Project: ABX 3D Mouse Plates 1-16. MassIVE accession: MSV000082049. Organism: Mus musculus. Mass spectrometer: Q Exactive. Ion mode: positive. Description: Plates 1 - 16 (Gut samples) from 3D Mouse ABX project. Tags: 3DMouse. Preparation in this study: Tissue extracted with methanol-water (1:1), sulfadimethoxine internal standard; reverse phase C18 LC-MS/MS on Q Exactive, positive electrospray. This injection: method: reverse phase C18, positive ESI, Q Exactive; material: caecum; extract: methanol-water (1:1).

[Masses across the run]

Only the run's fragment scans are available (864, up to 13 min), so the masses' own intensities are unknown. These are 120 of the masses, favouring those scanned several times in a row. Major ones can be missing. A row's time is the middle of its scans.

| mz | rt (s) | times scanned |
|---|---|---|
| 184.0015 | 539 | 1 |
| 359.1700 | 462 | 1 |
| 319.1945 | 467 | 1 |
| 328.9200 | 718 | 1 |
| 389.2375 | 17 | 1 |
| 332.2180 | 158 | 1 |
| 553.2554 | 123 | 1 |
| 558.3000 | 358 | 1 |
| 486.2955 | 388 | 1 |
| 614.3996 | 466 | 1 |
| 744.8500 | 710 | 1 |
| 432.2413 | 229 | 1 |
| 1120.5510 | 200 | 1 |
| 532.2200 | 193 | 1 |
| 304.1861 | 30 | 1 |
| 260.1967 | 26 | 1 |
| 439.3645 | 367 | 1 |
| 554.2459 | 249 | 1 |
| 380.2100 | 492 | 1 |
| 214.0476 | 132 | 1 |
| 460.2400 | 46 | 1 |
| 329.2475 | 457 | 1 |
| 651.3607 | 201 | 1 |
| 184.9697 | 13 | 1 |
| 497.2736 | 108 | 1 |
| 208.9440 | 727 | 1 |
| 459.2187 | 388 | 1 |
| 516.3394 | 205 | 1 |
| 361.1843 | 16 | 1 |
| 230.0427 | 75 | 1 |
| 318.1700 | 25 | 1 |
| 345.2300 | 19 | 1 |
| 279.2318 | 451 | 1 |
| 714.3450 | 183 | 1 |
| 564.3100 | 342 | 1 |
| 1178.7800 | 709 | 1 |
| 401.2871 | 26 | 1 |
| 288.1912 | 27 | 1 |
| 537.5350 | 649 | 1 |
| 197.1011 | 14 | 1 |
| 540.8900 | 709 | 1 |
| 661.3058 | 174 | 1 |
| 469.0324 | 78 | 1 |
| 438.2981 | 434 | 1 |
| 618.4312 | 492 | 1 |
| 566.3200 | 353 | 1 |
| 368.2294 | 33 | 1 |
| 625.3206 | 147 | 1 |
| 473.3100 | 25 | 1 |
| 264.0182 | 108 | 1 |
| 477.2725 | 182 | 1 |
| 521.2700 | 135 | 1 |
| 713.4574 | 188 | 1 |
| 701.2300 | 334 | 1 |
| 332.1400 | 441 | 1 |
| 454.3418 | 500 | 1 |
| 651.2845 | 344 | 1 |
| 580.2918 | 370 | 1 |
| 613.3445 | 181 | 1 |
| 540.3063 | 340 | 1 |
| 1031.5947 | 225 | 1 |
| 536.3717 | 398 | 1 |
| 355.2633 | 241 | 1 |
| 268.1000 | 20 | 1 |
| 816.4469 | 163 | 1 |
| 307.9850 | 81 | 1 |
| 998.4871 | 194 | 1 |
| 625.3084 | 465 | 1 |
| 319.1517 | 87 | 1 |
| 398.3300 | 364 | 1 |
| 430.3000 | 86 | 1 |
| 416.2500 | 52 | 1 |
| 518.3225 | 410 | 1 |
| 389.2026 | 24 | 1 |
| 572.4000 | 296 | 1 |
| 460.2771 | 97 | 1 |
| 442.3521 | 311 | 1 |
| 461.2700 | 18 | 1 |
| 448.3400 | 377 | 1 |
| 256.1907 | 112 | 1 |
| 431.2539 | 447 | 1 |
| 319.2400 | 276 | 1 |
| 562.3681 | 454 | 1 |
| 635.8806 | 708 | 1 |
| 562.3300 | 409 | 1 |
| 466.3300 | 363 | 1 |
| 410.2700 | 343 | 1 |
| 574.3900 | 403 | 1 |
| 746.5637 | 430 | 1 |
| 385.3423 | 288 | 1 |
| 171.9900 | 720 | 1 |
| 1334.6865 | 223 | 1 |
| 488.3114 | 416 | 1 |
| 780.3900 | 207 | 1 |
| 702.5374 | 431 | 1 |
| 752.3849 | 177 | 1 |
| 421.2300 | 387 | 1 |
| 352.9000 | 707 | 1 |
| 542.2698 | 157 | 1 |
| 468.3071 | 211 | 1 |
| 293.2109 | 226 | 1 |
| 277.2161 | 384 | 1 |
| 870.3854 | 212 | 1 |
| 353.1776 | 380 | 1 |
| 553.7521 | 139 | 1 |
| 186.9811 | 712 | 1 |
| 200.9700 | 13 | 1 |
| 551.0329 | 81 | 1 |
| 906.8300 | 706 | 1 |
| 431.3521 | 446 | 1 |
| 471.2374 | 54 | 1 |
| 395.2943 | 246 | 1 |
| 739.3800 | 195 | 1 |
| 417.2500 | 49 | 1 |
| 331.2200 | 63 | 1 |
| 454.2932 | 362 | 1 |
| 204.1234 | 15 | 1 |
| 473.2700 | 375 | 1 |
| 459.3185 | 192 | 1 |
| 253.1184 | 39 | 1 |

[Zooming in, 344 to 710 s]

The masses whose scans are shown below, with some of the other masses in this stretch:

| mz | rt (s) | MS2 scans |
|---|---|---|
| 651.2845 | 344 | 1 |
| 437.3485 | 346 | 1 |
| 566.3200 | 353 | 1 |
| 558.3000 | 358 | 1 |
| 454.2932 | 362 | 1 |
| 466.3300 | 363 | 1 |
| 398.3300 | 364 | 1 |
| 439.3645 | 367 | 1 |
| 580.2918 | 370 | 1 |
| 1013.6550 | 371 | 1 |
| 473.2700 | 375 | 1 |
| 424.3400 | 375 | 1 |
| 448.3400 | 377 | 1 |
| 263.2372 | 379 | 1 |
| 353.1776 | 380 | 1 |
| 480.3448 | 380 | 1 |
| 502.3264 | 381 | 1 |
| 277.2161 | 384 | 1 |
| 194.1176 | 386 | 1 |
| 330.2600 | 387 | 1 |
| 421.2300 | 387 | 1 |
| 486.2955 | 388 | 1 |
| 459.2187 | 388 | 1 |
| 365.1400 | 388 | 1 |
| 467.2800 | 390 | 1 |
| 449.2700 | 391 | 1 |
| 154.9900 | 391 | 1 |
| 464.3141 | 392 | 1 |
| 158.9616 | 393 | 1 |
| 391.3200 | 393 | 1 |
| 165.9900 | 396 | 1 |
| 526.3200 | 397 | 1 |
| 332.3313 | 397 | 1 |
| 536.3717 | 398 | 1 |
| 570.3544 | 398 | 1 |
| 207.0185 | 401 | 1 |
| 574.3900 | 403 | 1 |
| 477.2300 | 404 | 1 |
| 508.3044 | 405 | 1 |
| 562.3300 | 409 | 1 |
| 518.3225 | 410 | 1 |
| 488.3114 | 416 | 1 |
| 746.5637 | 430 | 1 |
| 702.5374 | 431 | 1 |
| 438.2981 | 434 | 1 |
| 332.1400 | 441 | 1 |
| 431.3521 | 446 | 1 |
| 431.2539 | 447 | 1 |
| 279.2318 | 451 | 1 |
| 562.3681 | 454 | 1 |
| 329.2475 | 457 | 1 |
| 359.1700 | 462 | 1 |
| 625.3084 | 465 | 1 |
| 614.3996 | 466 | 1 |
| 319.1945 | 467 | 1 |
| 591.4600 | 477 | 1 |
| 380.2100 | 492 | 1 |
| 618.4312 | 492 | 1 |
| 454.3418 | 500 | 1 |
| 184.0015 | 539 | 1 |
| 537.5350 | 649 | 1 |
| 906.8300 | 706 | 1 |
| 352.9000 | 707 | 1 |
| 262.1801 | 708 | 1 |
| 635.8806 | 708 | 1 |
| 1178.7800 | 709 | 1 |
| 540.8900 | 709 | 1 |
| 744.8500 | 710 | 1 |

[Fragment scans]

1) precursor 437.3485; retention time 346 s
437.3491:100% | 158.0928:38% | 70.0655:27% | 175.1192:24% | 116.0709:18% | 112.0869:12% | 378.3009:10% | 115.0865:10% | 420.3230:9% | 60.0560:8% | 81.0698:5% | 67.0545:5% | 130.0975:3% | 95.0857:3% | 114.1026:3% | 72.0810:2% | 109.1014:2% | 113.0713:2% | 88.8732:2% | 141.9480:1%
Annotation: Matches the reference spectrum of FA 18:2 amide of arginine: C24H44N4O3, ion [M+H]+.
Peak assignments: 437.3491 precursor; 420.3230 C24H42N3O3+ loss of NH3; 378.3009 C23H40NO3+ loss of CH5N3; 175.1192 C6H15N4O2+; 158.0928 C6H12N3O2+; 130.0975 C5H12N3O+; 116.0709 C5H10NO2+; 115.0865 C5H11N2O+; 114.1026 C5H12N3+; 113.0713 C5H9N2O+; 112.0869 C5H10N3+; 109.1014 C8H13+; 95.0857 C7H11+; 81.0698 C6H9+; 72.0810 C4H10N+; 70.0655 C4H8N+; 67.0545 C5H7+

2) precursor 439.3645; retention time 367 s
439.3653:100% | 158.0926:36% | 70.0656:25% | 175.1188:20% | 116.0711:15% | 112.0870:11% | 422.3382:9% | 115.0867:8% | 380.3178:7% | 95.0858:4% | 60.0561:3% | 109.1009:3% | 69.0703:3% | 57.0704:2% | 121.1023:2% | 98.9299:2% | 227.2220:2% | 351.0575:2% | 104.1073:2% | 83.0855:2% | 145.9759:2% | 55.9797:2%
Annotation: Formula C24H43N3O3, ion [M+NH4]+. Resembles His-C18:0 (CCCCCCCCCCCCCCCCCC(=O)NC(Cc1ncc[nH]1)C(=O)O) but not peak for peak; possibly an isomer. Branching and double-bond position are not determined by this spectrum.
Peak assignments: 439.3653 precursor; 422.3382 C24H44N3O3+ loss of NH3; 380.3178 C23H42NO3+ loss of CH5N3; 175.1188 C6H15N4O2+; 158.0926 C6H12N3O2+; 121.1023 C9H13+; 116.0711 C5H10NO2+; 115.0867 C5H11N2O+; 112.0870 C5H10N3+; 109.1009 C8H13+; 95.0858 C7H11+; 83.0855 C6H11+; 70.0656 C4H8N+; 69.0703 C5H9+; 57.0704 C4H9+

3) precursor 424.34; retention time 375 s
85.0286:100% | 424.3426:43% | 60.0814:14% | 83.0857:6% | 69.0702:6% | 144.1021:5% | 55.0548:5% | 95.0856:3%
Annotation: CAR 18:2, C25H45NO4, [M+H]+ (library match).
Peak assignments: 424.3426 precursor; 144.1021 C7H14NO2+; 95.0856 C7H11+; 85.0286 C4H5O2+; 83.0857 C6H11+; 69.0702 C5H9+; 60.0814 C3H10N+; 55.0548 C4H7+

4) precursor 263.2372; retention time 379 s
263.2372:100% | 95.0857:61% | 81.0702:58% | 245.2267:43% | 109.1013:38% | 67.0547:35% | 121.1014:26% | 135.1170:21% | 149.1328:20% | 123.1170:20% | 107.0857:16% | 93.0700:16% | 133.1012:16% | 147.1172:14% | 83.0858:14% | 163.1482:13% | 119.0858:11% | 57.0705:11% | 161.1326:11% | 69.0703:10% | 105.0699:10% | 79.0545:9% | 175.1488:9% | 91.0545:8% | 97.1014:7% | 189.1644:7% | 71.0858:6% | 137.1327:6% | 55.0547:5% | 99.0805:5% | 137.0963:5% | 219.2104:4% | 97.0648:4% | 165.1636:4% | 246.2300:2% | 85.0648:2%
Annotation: [M+H]+ of 2,4,6-Tri-tert-butylphenol (C18H30O); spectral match. CC(C)(C)c1cc(C(C)(C)C)c(O)c(C(C)(C)C)c1. Class: Benzene and substituted derivatives.
Peak assignments: 263.2372 precursor; 245.2267 C18H29+ loss of H2O; 189.1644 C14H21+ loss of C4H10O; 175.1488 C13H19+ loss of C5H12O; 163.1482 C12H19+; 161.1326 C12H17+; 149.1328 C11H17+; 147.1172 C11H15+; 135.1170 C10H15+; 133.1012 C10H13+; 123.1170 C9H15+; 121.1014 C9H13+; 119.0858 C9H11+; 109.1013 C8H13+; 107.0857 C8H11+; 105.0699 C8H9+; 95.0857 C7H11+; 93.0700 C7H9+; 91.0545 C7H7+; 83.0858 C6H11+; 81.0702 C6H9+; 79.0545 C6H7+; 69.0703 C5H9+; 67.0547 C5H7+; 57.0705 C4H9+; 55.0547 C4H7+

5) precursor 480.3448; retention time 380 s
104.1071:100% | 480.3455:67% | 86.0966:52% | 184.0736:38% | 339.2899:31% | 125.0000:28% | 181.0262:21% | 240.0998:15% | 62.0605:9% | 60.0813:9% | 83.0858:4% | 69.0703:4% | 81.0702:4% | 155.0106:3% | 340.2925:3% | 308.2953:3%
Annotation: Lipid LPC O-16:1 (C24H50NO6P, [M+H]+), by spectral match.
Peak assignments: 480.3455 precursor; 339.2899 C21H39O3+; 240.0998 C8H19NO5P+; 184.0736 C5H15NO4P+; 181.0262 C5H10O5P+; 125.0000 C2H6O4P+; 104.1071 C5H14NO+; 86.0966 C5H12N+; 83.0858 C6H11+; 81.0702 C6H9+; 69.0703 C5H9+; 60.0813 C3H10N+

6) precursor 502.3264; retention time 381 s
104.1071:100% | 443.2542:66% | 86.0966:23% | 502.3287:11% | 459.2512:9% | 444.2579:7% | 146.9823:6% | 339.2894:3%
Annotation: Comes out with scan 5, and the two masses fit one molecule, C24H50NO6P, as [M+H]+ there and [M+Na]+ here. LPC O-16:1, C24H50NO6P, [M+Na]+ (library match). (ether lysophosphatidylcholine).
Peak assignments: 502.3287 precursor; 443.2542 C21H41NaO6P+ loss of C3H9N; 146.9823 C2H5NaO4P+; 104.1071 C5H14NO+; 86.0966 C5H12N+

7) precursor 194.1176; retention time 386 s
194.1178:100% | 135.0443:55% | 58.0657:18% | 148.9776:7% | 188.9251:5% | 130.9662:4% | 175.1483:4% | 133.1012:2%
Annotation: Fragments with one fitting formula: 58.0657 C3H8N+. No formula scored well. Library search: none.

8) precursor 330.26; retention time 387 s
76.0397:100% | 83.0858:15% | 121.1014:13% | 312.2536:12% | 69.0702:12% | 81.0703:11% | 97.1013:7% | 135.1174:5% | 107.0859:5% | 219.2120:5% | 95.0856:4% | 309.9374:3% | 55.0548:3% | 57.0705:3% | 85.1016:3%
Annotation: Fragments with one fitting formula: 121.1014 C9H13+, 107.0859 C8H11+, 97.1013 C7H13+, 83.0858 C6H11+, 81.0703 C6H9+, 76.0397 C2H6NO2+, 69.0702 C5H9+. No formula scored well. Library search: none.

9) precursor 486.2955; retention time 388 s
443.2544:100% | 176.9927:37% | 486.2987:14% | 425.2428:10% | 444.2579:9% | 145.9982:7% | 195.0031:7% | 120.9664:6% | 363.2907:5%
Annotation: No formula scored well. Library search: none.

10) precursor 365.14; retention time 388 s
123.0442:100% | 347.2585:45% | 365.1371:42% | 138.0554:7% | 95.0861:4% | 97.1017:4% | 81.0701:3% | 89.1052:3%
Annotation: Fragments with one fitting formula: 138.0554 C7H8NO2+, 123.0442 C7H7O2+. No formula scored well. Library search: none.

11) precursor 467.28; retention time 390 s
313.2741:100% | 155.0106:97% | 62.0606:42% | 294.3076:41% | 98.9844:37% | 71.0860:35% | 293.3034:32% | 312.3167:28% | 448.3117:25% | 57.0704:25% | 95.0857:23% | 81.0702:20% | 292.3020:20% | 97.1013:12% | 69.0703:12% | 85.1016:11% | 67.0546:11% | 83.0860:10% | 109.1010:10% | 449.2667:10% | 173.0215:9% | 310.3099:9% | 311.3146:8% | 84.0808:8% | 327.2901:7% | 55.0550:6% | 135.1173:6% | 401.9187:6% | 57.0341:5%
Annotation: Fragments with one fitting formula: 135.1173 C10H15+, 109.1010 C8H13+, 97.1013 C7H13+, 95.0857 C7H11+, 85.1016 C6H13+, 84.0808 C5H10N+, 83.0860 C6H11+, 81.0702 C6H9+, 71.0860 C5H11+, 69.0703 C5H9+, 67.0546 C5H7+, 62.0606 C2H8NO+, 57.0704 C4H9+, 57.0341 C3H5O+, 55.0550 C4H7+. No formula scored well. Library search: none.

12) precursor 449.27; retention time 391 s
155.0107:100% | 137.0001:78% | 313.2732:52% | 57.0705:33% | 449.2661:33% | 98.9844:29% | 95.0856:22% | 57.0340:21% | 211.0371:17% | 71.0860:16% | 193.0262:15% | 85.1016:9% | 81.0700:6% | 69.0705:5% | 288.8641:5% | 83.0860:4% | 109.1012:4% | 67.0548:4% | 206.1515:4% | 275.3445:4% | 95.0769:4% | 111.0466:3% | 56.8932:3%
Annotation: Fragments with one fitting formula: 95.0856 C7H11+, 85.1016 C6H13+, 81.0700 C6H9+, 71.0860 C5H11+, 69.0705 C5H9+, 57.0705 C4H9+, 57.0340 C3H5O+. No formula scored well. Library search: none.

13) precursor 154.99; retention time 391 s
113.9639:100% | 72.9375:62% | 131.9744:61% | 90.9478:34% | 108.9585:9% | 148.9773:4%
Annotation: Likely inorganic or metal-containing ion. Estimated probability 0.80.

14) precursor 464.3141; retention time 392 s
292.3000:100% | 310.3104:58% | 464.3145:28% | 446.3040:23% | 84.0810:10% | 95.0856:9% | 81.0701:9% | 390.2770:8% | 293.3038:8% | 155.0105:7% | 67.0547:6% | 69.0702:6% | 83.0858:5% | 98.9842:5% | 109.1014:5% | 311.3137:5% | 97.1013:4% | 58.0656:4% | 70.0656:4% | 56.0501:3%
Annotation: C23H46NO6P, seen as [M+H]+: LPE O-18:2. Belongs to ether lysophosphatidylethanolamine.
Peak assignments: 464.3145 precursor; 390.2770 C20H41NO4P+ loss of C3H6O2; 310.3104 C20H40NO+; 292.3000 C20H38N+; 155.0105 C3H8O5P+; 109.1014 C8H13+; 98.9842 H4O4P+; 97.1013 C7H13+; 95.0856 C7H11+; 84.0810 C5H10N+; 83.0858 C6H11+; 81.0701 C6H9+; 70.0656 C4H8N+

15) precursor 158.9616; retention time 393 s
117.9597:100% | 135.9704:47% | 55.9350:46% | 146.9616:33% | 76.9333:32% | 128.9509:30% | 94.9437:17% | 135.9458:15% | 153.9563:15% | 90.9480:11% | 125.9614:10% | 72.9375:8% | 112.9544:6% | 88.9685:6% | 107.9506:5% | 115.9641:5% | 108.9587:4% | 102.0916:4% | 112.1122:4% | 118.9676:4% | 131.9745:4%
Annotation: Likely salt cluster ion. Estimated probability 0.80.

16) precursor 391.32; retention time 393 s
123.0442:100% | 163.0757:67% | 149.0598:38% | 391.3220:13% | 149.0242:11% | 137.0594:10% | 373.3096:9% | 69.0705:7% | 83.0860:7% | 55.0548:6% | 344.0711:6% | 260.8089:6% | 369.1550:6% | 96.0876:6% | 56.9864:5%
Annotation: Fragments with one fitting formula: 123.0442 C7H7O2+, 83.0860 C6H11+, 69.0705 C5H9+, 55.0548 C4H7+. No formula scored well. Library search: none.

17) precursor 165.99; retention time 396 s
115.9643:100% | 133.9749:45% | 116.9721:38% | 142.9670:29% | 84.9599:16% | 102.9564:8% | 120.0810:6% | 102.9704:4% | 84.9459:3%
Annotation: Likely inorganic or metal-containing ion. Estimated probability 0.80.

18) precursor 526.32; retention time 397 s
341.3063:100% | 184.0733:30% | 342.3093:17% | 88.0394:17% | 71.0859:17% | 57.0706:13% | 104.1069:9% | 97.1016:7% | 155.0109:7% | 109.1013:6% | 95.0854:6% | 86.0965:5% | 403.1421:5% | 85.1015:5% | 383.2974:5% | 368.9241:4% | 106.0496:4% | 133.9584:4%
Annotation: Fragments with one fitting formula: 109.1013 C8H13+, 104.1069 C5H14NO+, 97.1016 C7H13+, 95.0854 C7H11+, 88.0394 C3H6NO2+, 86.0965 C5H12N+, 85.1015 C6H13+, 71.0859 C5H11+, 57.0706 C4H9+. No formula scored well. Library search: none.

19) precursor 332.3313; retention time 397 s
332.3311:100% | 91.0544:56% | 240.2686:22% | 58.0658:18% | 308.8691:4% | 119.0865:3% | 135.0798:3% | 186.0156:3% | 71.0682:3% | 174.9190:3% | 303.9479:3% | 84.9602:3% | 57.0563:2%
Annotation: Fragments with one fitting formula: 119.0865 C9H11+, 91.0544 C7H7+, 58.0658 C3H8N+. Possible markers: 91.0544 (benzyl or tropylium). No formula scored well. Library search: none.

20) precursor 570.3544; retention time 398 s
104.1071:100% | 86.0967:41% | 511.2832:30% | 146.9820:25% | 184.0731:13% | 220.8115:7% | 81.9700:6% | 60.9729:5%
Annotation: Fragments with one fitting formula: 104.1071 C5H14NO+, 86.0967 C5H12N+. Possible markers: 104.1071 (choline). No formula scored well. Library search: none.

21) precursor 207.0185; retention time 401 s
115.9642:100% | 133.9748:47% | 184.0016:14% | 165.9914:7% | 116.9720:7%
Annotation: Likely inorganic or metal-containing ion. Estimated probability 0.80.

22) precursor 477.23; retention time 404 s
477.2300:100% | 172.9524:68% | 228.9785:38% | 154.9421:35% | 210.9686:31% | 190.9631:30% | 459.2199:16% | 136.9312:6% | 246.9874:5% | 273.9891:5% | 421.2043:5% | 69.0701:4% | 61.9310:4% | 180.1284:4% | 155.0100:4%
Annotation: Fragments with one fitting formula: 69.0701 C5H9+. No formula scored well. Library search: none.

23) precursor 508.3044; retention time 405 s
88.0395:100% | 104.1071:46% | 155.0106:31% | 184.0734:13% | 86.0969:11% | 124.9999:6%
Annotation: Fragments with one fitting formula: 104.1071 C5H14NO+, 88.0395 C3H6NO2+, 86.0969 C5H12N+. Possible markers: 104.1071 (choline). No formula scored well. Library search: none.

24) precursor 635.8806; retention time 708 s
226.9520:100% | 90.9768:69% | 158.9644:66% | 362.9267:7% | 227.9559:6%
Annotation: Likely inorganic or metal-containing ion. Estimated probability 0.80.

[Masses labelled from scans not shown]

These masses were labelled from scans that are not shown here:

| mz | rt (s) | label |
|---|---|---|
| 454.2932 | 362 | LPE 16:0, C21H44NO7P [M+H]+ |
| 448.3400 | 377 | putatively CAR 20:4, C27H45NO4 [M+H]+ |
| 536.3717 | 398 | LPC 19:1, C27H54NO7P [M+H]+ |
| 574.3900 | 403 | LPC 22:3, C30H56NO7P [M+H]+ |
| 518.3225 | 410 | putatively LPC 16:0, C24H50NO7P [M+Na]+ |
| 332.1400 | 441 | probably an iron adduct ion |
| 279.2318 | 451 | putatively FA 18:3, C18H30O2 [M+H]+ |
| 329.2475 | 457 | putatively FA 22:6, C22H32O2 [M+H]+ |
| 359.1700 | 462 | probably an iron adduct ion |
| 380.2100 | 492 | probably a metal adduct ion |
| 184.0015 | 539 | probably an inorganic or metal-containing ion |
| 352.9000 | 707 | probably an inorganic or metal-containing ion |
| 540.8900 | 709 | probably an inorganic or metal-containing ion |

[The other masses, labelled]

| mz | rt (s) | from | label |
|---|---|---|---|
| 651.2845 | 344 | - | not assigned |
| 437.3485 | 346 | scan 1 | putatively FA 18:2 amide of arginine, C24H44N4O3 [M+H]+ |
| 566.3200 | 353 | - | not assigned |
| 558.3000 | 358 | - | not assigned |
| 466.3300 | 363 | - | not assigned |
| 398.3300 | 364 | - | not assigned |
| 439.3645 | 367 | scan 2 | tentatively His-C18:0 or an isomer, C24H43N3O3 [M+NH4]+ |
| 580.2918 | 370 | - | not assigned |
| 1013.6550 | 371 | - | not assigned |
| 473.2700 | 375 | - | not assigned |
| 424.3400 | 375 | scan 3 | putatively CAR 18:2, C25H45NO4 [M+H]+ |
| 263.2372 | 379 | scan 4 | putatively 2,4,6-Tri-tert-butylphenol, C18H30O [M+H]+, usually a lab contaminant |
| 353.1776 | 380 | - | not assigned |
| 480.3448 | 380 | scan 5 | putatively LPC O-16:1, C24H50NO6P [M+H]+ |
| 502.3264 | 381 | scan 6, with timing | probably [M+Na]+ of the molecule that gives 480.3448 (putatively LPC O-16:1) |
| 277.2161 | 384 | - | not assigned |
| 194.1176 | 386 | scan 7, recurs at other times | not assigned (perhaps background, or a peak's tail) |
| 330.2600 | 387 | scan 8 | not assigned |
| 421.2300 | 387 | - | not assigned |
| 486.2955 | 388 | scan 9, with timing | probably [M+Na]+ of the molecule that gives 464.3141 (putatively LPE O-18:2) |
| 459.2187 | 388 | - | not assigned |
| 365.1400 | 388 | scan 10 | not assigned |
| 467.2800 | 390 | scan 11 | not assigned |
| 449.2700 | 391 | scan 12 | not assigned |
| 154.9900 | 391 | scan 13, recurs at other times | probably an inorganic or metal-containing ion (perhaps background, or a peak's tail) |
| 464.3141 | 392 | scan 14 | putatively LPE O-18:2, C23H46NO6P [M+H]+ |
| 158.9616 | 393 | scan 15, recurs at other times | probably a salt cluster ion (perhaps background, or a peak's tail) |
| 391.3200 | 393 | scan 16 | not assigned |
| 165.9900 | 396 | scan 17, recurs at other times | probably an inorganic or metal-containing ion (perhaps background, or a peak's tail) |
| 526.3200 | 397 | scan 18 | not assigned |
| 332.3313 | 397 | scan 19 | not assigned |
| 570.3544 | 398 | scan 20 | not assigned |
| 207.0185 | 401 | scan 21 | probably an inorganic or metal-containing ion |
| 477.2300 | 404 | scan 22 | not assigned |
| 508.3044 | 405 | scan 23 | not assigned |
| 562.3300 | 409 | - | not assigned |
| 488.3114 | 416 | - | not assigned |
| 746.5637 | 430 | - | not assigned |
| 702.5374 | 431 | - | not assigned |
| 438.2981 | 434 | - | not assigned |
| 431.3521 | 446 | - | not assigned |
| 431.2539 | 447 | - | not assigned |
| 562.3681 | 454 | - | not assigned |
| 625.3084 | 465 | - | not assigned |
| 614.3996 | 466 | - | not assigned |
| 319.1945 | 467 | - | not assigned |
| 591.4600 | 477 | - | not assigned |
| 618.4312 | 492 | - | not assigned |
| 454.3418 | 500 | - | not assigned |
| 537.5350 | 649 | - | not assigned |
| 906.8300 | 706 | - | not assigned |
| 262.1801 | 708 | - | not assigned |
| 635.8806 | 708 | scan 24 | probably an inorganic or metal-containing ion |
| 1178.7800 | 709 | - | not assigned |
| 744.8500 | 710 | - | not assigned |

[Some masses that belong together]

- At 380 s, 2 masses probably come from one molecule, putatively LPC O-16:1 (C24H50NO6P): 480.3448 [M+H]+ and 502.3264 [M+Na]+.
- At 392 s, 2 masses probably come from one molecule, putatively LPE O-18:2 (C23H46NO6P): 464.3141 [M+H]+ and 486.2955 [M+Na]+.